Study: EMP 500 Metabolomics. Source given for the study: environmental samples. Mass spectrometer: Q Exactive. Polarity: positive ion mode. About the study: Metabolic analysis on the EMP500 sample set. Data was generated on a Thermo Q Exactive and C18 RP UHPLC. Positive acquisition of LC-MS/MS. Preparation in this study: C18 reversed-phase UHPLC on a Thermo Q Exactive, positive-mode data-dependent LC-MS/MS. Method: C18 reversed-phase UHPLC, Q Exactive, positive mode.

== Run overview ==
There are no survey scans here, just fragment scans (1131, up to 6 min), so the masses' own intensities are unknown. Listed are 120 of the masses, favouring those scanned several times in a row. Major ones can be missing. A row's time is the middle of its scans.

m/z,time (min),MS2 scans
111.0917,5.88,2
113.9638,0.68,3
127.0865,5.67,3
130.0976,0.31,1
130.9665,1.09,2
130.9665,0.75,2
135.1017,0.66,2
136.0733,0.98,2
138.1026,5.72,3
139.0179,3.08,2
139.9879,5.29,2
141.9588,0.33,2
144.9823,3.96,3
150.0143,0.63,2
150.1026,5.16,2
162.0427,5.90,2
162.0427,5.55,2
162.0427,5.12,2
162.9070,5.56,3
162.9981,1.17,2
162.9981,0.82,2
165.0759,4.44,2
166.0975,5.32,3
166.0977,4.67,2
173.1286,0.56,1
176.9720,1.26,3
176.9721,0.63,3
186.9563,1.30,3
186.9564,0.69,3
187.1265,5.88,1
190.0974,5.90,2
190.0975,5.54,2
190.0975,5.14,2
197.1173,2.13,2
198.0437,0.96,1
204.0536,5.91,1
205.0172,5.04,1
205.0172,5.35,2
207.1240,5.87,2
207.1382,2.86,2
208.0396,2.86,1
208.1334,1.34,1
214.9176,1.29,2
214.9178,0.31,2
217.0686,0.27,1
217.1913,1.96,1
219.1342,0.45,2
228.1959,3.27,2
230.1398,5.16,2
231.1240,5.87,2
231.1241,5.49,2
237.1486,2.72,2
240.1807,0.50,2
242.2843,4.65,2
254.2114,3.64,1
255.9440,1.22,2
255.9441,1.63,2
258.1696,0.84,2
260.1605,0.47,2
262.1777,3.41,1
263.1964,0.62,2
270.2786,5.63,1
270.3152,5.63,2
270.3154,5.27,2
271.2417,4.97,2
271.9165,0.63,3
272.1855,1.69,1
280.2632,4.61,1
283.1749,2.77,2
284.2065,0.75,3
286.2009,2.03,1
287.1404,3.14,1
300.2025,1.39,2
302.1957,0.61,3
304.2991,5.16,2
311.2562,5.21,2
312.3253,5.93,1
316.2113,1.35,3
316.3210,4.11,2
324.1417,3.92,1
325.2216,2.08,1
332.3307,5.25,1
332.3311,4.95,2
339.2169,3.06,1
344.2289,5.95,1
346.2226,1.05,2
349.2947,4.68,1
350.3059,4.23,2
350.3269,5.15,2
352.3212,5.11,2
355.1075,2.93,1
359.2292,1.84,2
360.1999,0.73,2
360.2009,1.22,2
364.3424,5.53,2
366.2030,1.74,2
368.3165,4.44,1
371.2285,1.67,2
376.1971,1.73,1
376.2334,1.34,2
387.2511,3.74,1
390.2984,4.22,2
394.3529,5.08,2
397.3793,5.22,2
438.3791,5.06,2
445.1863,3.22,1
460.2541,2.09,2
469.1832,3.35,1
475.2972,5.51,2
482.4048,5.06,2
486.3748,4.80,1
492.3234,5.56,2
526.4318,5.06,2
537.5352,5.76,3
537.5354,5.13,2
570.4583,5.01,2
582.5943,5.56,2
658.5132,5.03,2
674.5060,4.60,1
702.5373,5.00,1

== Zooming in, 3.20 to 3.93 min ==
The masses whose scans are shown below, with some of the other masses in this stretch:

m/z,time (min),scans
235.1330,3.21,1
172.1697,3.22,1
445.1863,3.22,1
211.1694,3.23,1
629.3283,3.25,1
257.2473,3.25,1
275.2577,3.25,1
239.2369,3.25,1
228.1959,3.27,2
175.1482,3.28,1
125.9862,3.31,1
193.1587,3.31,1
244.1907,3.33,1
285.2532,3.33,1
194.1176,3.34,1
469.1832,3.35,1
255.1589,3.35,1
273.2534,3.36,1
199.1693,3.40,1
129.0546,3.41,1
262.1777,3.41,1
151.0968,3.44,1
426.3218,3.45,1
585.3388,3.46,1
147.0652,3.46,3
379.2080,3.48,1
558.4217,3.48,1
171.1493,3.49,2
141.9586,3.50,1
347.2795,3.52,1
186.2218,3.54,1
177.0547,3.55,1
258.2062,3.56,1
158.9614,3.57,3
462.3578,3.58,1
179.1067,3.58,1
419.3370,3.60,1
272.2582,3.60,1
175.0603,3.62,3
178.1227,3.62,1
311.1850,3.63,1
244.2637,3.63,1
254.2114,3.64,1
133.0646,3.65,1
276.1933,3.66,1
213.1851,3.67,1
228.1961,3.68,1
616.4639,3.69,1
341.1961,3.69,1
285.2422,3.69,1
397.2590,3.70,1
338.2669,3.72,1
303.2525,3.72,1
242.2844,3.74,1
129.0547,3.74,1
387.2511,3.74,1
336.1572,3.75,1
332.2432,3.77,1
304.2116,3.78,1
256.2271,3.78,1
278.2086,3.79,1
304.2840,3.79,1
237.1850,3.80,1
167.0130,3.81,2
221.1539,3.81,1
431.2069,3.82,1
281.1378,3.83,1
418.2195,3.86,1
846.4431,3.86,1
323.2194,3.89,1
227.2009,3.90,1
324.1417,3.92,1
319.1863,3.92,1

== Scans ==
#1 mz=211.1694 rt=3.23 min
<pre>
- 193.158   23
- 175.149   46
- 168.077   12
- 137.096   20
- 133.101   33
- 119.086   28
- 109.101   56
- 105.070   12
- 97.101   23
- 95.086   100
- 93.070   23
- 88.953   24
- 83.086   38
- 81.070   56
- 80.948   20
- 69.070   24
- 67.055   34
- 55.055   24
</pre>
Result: Likely the lipid FA 13:1;O (C13H24O3, [M+H-H2O]+).
Peak assignments:
  193.158 C13H21O+
  175.149 C13H19+
  137.096 C9H13O+
  133.101 C10H13+
  109.101 C8H13+
  105.070 C8H9+
  97.101 C7H13+
  95.086 C7H11+
  93.070 C7H9+
  83.086 C6H11+
  81.070 C6H9+
  69.070 C5H9+
  67.055 C5H7+
  55.055 C4H7+

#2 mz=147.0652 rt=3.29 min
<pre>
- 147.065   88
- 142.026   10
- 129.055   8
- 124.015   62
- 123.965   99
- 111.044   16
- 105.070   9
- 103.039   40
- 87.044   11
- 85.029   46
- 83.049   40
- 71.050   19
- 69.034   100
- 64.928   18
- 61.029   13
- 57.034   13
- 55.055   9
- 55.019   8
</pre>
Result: Composition C6H11O4+; not identified further.
Ranked candidates:
  0.21 Isosorbide, OC1COC2C(O)COC12 as [M+H]+
  0.08 1,5-anhydro-glucitol, OCC1OCC(O)C(O)C1O as [M+H-H2O]+
  0.07 Arabino-2-deoxyhexose, OCC1OC(O)CC(O)C1O as [M+H-H2O]+
  0.05 2-[(1R)-1,2-dihydroxyethyl]oxolane-3,4-diol, OCC(O)C1OCC(O)C1O as [M+H-H2O]+
  0.03 5-[(1R)-1,2-dihydroxyethyl]oxolane-2,4-diol, OCC(O)C1OC(O)CC1O as [M+H-H2O]+
  0.56 other
Peak assignments:
  147.065 C6H11O4+ (precursor)
  129.055 C6H9O3+
  111.044 C6H7O2+
  103.039 C4H7O3+
  87.044 C4H7O2+
  85.029 C4H5O2+
  83.049 C5H7O+
  71.050 C4H7O+
  69.034 C4H5O+
  61.029 C2H5O2+
  57.034 C3H5O+
  55.055 C4H7+
  55.019 C3H3O+

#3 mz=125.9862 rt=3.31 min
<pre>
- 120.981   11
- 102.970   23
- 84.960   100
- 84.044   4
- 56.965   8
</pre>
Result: Probably not a sample metabolite as such: calcium adduct ion, CaC3H4NO2+.

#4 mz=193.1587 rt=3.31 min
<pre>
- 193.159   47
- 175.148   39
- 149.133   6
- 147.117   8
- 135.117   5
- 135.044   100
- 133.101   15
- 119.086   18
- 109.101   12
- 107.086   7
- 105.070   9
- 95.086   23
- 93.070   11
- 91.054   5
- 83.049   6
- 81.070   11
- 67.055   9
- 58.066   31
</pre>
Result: Elutes with scan 1, and together they fit one molecule, C13H24O3, as [M+H-H2O]+ there and [M+H-2H2O]+ here. So this ion is probably C13H21O+.

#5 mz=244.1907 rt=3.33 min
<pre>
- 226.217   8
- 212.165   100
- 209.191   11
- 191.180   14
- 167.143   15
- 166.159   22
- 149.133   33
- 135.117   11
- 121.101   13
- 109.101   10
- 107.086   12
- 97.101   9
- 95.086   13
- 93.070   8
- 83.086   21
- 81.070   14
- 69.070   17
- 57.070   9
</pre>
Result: Likely formula C13H25NO3 ([M+H]+, ion C13H26NO3+). Likely class: Fatty Acyls.
Peak assignments:
  212.165 C12H22NO2+
  167.143 C11H19O+
  166.159 C11H20N+
  149.133 C11H17+
  135.117 C10H15+
  121.101 C9H13+
  109.101 C8H13+
  107.086 C8H11+
  97.101 C7H13+
  95.086 C7H11+
  93.070 C7H9+
  83.086 C6H11+
  81.070 C6H9+
  69.070 C5H9+
  57.070 C4H9+

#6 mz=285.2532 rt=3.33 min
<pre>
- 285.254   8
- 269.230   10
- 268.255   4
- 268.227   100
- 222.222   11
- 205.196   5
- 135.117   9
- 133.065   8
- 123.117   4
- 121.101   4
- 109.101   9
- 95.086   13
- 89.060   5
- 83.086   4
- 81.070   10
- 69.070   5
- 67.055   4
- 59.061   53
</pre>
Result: Composition C16H33N2O2+; not identified further.
Ranked candidates for C16H29NO2 [M+NH4]+:
  0.18 15-cyanopentadecanoic acid, N#CCCCCCCCCCCCCCCC(=O)O
  0.82 other
Peak assignments:
  285.254 C16H33N2O2+ (precursor)
  268.227 C16H30NO2+
  222.222 C15H28N+
  205.196 C15H25+
  135.117 C10H15+
  133.065 C9H9O+
  123.117 C9H15+
  121.101 C9H13+
  109.101 C8H13+
  95.086 C7H11+
  83.086 C6H11+
  81.070 C6H9+
  69.070 C5H9+
  67.055 C5H7+
  59.061 C2H7N2+

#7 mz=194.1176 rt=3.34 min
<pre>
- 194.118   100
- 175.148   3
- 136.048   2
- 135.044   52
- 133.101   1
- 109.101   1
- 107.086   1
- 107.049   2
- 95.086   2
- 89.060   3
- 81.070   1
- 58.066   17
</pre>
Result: Tentatively (4-carboxyphenyl)methyl-trimethylazanium, C[N+](C)(C)Cc1ccc(C(=O)O)cc1 (C11H16NO2, [M]+).
Ranked candidates for C11H16NO2 [M]+:
  0.56 (4-carboxyphenyl)methyl-trimethylazanium, C[N+](C)(C)Cc1ccc(C(=O)O)cc1
  0.06 (3-carboxyphenyl)methyl-trimethylazanium, C[N+](C)(C)Cc1cccc(C(=O)O)c1
  0.38 other
Peak assignments:
  194.118 C11H16NO2+ (precursor)
  135.044 C8H7O2+
  107.049 C7H7O+
  58.066 C3H8N+

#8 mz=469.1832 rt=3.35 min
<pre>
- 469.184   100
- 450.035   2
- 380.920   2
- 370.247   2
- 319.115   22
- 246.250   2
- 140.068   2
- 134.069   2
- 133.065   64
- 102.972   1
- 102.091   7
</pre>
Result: Ion formula probably C24H30NaO8+. This ion alone may not settle the call.
Peak assignments:
  469.184 C24H30NaO8+ (precursor)
  319.115 C15H20NaO6+
  133.065 C9H9O+

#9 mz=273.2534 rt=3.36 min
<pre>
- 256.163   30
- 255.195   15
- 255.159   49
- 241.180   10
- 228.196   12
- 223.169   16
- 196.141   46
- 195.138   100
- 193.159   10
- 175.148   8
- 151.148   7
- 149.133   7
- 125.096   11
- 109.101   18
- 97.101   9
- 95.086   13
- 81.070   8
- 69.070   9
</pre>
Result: Mass differences fit C2H7N to 228.196. By mass alone: 97.101 C7H13+, 69.070 C5H9+.

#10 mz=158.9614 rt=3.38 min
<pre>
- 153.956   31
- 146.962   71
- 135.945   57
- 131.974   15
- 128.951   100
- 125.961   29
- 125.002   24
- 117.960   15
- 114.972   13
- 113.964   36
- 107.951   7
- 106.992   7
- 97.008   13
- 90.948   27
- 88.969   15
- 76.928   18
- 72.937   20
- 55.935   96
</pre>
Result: Likely salt cluster ion.

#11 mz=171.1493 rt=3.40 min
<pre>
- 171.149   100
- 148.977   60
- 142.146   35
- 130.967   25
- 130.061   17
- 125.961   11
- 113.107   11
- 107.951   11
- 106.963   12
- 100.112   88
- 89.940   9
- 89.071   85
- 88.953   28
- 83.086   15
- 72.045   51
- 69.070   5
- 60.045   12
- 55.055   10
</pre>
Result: Likely formula C9H18N2O ([M+H]+, ion C9H19N2O+).
Ranked candidates for C9H18N2O [M+H]+:
  0.33 3-Cyclohexyl-1,1-dimethylurea, CN(C)C(=O)NC1CCCCC1
  0.04 1-Cyclohexyl-3-ethylurea, CCNC(=O)NC1CCCCC1
  0.63 other
Peak assignments:
  171.149 C9H19N2O+ (precursor)
  113.107 C6H13N2+
  100.112 C6H14N+
  89.071 C3H9N2O+
  83.086 C6H11+
  72.045 C3H6NO+
  69.070 C5H9+
  60.045 C2H6NO+
  55.055 C4H7+

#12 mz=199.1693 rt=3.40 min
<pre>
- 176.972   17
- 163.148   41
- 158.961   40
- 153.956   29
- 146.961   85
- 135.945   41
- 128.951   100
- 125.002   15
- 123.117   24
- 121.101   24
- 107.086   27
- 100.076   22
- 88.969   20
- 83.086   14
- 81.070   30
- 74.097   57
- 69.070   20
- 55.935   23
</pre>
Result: Composition C12H23O2+; not identified further. Much of the strong signal is not assigned to this ion.

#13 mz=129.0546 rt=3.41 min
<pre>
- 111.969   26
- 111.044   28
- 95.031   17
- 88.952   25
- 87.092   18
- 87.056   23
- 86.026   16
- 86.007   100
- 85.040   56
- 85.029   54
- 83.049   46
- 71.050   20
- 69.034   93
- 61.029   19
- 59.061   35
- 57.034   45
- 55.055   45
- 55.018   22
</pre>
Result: Mass differences fit H2O to 111.044, CH2O2 to 83.049, C2H4O2 to 69.034, C2H2O3 to 55.055. By mass alone: 111.044 C6H7O2+, 87.056 C3H7N2O+, 85.040 C3H5N2O+, 85.029 C4H5O2+, 83.049 C5H7O+, 71.050 C4H7O+, 69.034 C4H5O+, 61.029 C2H5O2+, 59.061 C2H7N2+, 57.034 C3H5O+, 55.055 C4H7+, 55.018 C3H3O+.

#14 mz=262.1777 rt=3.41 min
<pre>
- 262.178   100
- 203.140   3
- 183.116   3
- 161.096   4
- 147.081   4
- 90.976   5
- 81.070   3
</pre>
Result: Composition C14H25NNaO2+; not identified further. This ion alone may not settle the call.

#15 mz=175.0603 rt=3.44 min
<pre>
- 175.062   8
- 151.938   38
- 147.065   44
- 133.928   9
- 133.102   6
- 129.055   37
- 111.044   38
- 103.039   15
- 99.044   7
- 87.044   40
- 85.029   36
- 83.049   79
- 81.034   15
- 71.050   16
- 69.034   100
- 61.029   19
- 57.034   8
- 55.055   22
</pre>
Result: Composition C7H11O5+; not identified further.
Peak assignments:
  175.062 C7H11O5+ (precursor)
  147.065 C6H11O4+
  129.055 C6H9O3+
  111.044 C6H7O2+
  103.039 C4H7O3+
  99.044 C5H7O2+
  87.044 C4H7O2+
  85.029 C4H5O2+
  83.049 C5H7O+
  81.034 C5H5O+
  71.050 C4H7O+
  69.034 C4H5O+
  61.029 C2H5O2+
  57.034 C3H5O+
  55.055 C4H7+

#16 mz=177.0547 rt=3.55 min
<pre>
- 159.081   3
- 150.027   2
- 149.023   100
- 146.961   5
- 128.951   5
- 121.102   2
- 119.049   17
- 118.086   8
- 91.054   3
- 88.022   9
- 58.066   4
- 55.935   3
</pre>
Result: Composition C10H9O3+; not identified further. May be an in-source fragment.
Peak assignments:
  149.023 C8H5O3+
  119.049 C8H7O+

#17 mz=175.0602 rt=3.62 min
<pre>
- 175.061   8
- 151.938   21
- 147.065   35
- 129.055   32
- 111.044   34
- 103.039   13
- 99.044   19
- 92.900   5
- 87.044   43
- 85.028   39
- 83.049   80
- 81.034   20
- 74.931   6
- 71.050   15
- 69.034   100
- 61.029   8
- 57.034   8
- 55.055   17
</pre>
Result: Composition C7H11O5+; not identified further.
Peak assignments:
  175.061 C7H11O5+ (precursor)
  147.065 C6H11O4+
  129.055 C6H9O3+
  111.044 C6H7O2+
  103.039 C4H7O3+
  99.044 C5H7O2+
  87.044 C4H7O2+
  85.028 C4H5O2+
  83.049 C5H7O+
  81.034 C5H5O+
  71.050 C4H7O+
  69.034 C4H5O+
  61.029 C2H5O2+
  57.034 C3H5O+
  55.055 C4H7+

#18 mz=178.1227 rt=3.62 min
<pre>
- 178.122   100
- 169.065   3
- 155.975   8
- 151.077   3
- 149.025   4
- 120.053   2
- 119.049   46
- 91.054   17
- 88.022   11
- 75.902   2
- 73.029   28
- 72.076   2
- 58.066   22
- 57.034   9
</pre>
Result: Composition C11H16NO+; not identified further.
Ranked candidates for C11H16NO [M]+:
  0.40 trimethyl(phenacyl)azanium, C[N+](C)(C)CC(=O)c1ccccc1
  0.14 (2-formylphenyl)methyl-trimethylazanium, C[N+](C)(C)Cc1ccccc1C=O
  0.10 (3-formylphenyl)methyl-trimethylazanium, C[N+](C)(C)Cc1cccc(C=O)c1
  0.03 (4-formylphenyl)methyl-trimethylazanium, C[N+](C)(C)Cc1ccc(C=O)cc1
  0.33 other
Peak assignments:
  178.122 C11H16NO+ (precursor)
  119.049 C8H7O+
  91.054 C7H7+
  58.066 C3H8N+
  57.034 C3H5O+

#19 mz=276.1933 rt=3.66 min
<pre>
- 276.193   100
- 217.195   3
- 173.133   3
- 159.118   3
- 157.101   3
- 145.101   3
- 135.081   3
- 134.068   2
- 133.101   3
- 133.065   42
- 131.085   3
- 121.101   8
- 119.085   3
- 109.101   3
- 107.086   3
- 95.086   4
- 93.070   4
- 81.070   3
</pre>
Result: Composition C15H27NNaO2+; not identified further. This ion alone may not settle the call.
Peak assignments:
  276.193 C15H27NNaO2+ (precursor)
  173.133 C13H17+
  159.118 C12H15+
  157.101 C12H13+
  145.101 C11H13+
  135.081 C9H11O+
  133.101 C10H13+
  133.065 C9H9O+
  131.085 C10H11+
  121.101 C9H13+
  119.085 C9H11+
  109.101 C8H13+
  107.086 C8H11+
  95.086 C7H11+
  93.070 C7H9+
  81.070 C6H9+

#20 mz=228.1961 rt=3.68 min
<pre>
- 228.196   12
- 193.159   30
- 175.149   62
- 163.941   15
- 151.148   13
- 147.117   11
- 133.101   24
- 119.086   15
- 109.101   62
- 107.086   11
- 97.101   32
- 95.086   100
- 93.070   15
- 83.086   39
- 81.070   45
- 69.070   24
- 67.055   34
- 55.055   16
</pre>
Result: Composition C13H26NO2+; not identified further. Likely class: Fatty Acyls.
Peak assignments:
  228.196 C13H26NO2+ (precursor)
  193.159 C13H21O+
  175.149 C13H19+
  151.148 C11H19+
  147.117 C11H15+
  133.101 C10H13+
  119.086 C9H11+
  109.101 C8H13+
  107.086 C8H11+
  97.101 C7H13+
  95.086 C7H11+
  93.070 C7H9+
  83.086 C6H11+
  81.070 C6H9+
  69.070 C5H9+
  67.055 C5H7+
  55.055 C4H7+

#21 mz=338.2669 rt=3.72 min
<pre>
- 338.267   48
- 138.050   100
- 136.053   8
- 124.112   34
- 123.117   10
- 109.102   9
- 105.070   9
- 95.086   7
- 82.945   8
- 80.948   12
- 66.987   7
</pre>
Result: Ion formula probably C18H37NNaO3+. This ion alone may not settle the call. Much of the strong signal is not assigned to this ion.

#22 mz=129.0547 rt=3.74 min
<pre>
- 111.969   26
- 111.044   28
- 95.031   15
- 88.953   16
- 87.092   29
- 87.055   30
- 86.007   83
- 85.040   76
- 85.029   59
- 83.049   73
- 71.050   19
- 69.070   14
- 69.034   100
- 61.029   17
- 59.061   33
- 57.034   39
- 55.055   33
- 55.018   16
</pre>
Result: Composition C6H9O3+; not identified further. May be an in-source fragment.
Peak assignments:
  111.044 C6H7O2+
  85.029 C4H5O2+
  83.049 C5H7O+
  71.050 C4H7O+
  69.034 C4H5O+
  61.029 C2H5O2+
  57.034 C3H5O+
  55.055 C4H7+
  55.018 C3H3O+

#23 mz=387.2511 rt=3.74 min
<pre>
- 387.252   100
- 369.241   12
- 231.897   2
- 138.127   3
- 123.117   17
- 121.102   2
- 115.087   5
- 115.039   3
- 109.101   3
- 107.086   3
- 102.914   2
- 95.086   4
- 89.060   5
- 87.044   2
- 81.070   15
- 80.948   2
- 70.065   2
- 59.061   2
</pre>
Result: Mass differences fit H2O to 369.241. By mass alone: 138.127 C9H16N+, 123.117 C9H15+, 121.102 C9H13+, 115.087 C5H11N2O+, 115.039 C5H7O3+, 109.101 C8H13+, 107.086 C8H11+, 95.086 C7H11+, 89.060 C4H9O2+, 87.044 C4H7O2+, 81.070 C6H9+, 70.065 C4H8N+, 59.061 C2H7N2+. Possible markers: 89.060 (polyethylene glycol unit). Tentative formulas, best first: C20H31N6O2+, score 0.10.

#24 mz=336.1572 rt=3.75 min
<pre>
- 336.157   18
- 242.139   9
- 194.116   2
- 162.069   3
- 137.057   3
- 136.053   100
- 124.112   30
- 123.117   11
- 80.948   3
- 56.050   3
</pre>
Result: Ion formula probably C15H27ClNO5+.
Ranked candidates for C15H26ClNO5 [M+H]+:
  0.15 CC1(C)CC(OC(=O)CCC(=O)O)CC(C)(C)N1OCCCl (in silico)
  0.85 other
Peak assignments:
  336.157 C15H27ClNO5+ (precursor)
  242.139 C12H20NO4+
  136.053 C5H11ClNO+
  124.112 C8H14N+
  123.117 C9H15+

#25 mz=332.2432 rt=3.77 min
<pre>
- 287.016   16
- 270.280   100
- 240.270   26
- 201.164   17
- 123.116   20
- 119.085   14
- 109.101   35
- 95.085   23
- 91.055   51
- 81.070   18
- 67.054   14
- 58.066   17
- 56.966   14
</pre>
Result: By mass alone: 123.116 C9H15+, 109.101 C8H13+, 95.085 C7H11+, 91.055 C7H7+, 81.070 C6H9+, 67.054 C5H7+, 58.066 C3H8N+. Possible markers: 91.055 (benzyl or tropylium).

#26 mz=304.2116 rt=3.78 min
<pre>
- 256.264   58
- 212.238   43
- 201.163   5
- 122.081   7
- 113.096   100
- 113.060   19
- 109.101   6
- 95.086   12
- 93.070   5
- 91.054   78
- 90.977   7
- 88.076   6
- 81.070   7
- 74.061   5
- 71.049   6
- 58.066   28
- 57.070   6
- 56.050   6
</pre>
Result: By mass alone: 122.081 C4H12NO3+, 113.096 C7H13O+, 113.060 C6H9O2+, 109.101 C8H13+, 95.086 C7H11+, 91.054 C7H7+, 88.076 C4H10NO+, 81.070 C6H9+, 74.061 C3H8NO+, 71.049 C4H7O+, 58.066 C3H8N+, 57.070 C4H9+, 56.050 C3H6N+. Possible markers: 91.054 (benzyl or tropylium).

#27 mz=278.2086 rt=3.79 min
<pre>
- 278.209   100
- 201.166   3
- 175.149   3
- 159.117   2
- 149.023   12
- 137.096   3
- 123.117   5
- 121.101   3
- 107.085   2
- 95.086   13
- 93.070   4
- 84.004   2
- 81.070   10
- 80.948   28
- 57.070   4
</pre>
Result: Composition C15H29NNaO2+; not identified further. This ion alone may not settle the call.

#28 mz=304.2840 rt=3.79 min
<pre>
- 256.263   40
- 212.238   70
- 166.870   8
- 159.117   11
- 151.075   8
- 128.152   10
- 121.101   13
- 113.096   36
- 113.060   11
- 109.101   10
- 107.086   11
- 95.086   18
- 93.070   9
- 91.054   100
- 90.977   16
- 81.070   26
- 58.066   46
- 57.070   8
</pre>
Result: Ion formula probably C17H38NO3+. A better scan would help confirm this.
Ranked candidates for C17H37NO3 [M+H]+:
  0.44 N,N-bis(2-hydroxyethyl)tridecan-1-amine oxide, CCCCCCCCCCCCC[N+]([O-])(CCO)CCO
  0.56 other
Peak assignments:
  256.263 C16H34NO+
  212.238 C14H30N+
  121.101 C9H13+
  113.096 C7H13O+
  113.060 C6H9O2+
  109.101 C8H13+
  107.086 C8H11+
  95.086 C7H11+
  93.070 C7H9+
  91.054 C7H7+
  81.070 C6H9+
  58.066 C3H8N+
  57.070 C4H9+

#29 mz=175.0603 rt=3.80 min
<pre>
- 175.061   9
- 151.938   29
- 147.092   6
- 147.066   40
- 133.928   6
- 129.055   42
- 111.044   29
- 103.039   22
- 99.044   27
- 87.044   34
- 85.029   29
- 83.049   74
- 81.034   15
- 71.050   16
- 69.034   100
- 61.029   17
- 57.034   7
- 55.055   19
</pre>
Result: Composition C7H11O5+; not identified further.
Peak assignments:
  175.061 C7H11O5+ (precursor)
  147.066 C6H11O4+
  129.055 C6H9O3+
  111.044 C6H7O2+
  103.039 C4H7O3+
  99.044 C5H7O2+
  87.044 C4H7O2+
  85.029 C4H5O2+
  83.049 C5H7O+
  81.034 C5H5O+
  71.050 C4H7O+
  69.034 C4H5O+
  61.029 C2H5O2+
  57.034 C3H5O+
  55.055 C4H7+

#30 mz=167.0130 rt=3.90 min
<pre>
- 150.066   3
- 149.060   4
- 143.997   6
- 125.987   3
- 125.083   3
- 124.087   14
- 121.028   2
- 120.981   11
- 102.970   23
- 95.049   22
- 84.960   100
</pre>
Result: Likely inorganic or metal-containing ion.

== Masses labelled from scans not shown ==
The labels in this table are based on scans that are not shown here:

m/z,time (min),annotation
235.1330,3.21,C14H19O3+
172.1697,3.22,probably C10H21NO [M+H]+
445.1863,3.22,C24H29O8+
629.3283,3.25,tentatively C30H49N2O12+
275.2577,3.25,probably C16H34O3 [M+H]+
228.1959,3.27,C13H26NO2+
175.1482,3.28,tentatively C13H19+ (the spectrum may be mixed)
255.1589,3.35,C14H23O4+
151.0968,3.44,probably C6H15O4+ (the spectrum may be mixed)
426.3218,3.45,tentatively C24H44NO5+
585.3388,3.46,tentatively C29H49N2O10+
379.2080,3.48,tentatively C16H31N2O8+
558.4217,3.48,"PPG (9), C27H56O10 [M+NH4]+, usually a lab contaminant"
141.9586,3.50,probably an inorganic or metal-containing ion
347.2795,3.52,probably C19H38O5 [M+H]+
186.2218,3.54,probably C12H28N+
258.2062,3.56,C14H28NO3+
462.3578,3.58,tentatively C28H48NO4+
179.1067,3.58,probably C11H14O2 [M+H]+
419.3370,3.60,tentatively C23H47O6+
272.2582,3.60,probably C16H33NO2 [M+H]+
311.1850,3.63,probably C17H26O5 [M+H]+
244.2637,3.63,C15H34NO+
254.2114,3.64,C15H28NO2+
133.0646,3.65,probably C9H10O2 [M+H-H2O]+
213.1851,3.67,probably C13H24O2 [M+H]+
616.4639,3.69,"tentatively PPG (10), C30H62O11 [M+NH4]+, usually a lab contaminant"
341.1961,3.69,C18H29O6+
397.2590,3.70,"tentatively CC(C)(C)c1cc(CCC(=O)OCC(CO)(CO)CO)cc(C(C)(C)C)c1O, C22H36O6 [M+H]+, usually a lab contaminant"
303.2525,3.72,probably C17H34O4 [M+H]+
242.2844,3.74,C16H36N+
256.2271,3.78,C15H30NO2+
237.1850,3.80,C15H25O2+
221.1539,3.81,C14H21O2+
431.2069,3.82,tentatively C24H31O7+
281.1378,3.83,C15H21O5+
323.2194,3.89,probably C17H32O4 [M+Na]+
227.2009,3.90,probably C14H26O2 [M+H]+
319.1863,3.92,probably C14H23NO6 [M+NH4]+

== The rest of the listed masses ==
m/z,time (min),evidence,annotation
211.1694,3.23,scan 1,"likely FA 13:1;O, C13H24O3 [M+H-H2O]+"
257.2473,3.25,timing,probably [M+H-H2O]+ of the molecule that gives 275.2577 (C16H34O3)
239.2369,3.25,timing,probably [M+H-2H2O]+ of the molecule that gives 275.2577 (C16H34O3)
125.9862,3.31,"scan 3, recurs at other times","probably a calcium adduct ion (perhaps background, or a peak's tail)"
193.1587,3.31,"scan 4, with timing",probably [M+H-2H2O]+ of the molecule that gives 211.1694 (likely FA 13:1;O)
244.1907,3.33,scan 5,probably C13H25NO3 [M+H]+
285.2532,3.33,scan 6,C16H33N2O2+
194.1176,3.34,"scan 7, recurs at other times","tentatively (4-carboxyphenyl)methyl-trimethylazanium, C11H16NO2 [M]+, usually a lab contaminant (perhaps background, or a peak's tail)"
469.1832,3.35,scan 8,tentatively C24H30NaO8+
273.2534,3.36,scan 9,unknown
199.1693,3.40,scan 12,probably C12H23O2+ (the spectrum may be mixed)
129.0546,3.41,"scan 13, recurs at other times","unknown (perhaps background, or a peak's tail)"
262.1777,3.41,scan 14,probably C14H25NNaO2+
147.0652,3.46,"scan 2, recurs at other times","C6H11O4+ (perhaps background, or a peak's tail)"
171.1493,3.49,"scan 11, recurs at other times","probably C9H18N2O [M+H]+ (perhaps background, or a peak's tail)"
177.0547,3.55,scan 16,probably C10H9O3+
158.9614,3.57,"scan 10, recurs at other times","probably a salt cluster ion (perhaps background, or a peak's tail)"
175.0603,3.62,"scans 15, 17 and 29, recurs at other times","C7H11O5+ (perhaps background, or a peak's tail)"
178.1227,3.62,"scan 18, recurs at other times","C11H16NO+ (perhaps background, or a peak's tail)"
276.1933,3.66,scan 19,probably C15H27NNaO2+
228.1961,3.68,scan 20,C13H26NO2+
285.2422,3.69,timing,probably [M+H-H2O]+ of the molecule that gives 303.2525 (C17H34O4)
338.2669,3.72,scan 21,tentatively C18H37NNaO3+ (the spectrum may be mixed)
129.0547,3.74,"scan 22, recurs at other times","C6H9O3+ (perhaps background, or a peak's tail)"
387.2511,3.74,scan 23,unknown
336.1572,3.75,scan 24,tentatively C15H27ClNO5+
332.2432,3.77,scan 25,unknown
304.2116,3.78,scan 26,unknown
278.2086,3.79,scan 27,probably C15H29NNaO2+
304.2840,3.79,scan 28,tentatively C17H38NO3+
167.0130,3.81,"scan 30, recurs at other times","probably an inorganic or metal-containing ion (perhaps background, or a peak's tail)"
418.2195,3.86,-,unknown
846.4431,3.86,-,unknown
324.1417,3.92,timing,probably [M+Na]+ of the molecule that gives 319.1863 (C14H23NO6)

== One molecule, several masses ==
- At 3.23 min, 2 masses probably come from one molecule, likely FA 13:1;O (C13H24O3): 211.1694 [M+H-H2O]+ and 193.1587 [M+H-2H2O]+.
- At 3.25 min, 3 masses probably come from one molecule, C16H34O3: 275.2577 [M+H]+, 257.2473 [M+H-H2O]+ and 239.2369 [M+H-2H2O]+.
- At 3.72 min, 2 masses probably come from one molecule, C17H34O4: 303.2525 [M+H]+ and 285.2422 [M+H-H2O]+.
- At 3.92 min, 2 masses probably come from one molecule, C14H23NO6: 319.1863 [M+NH4]+ and 324.1417 [M+Na]+.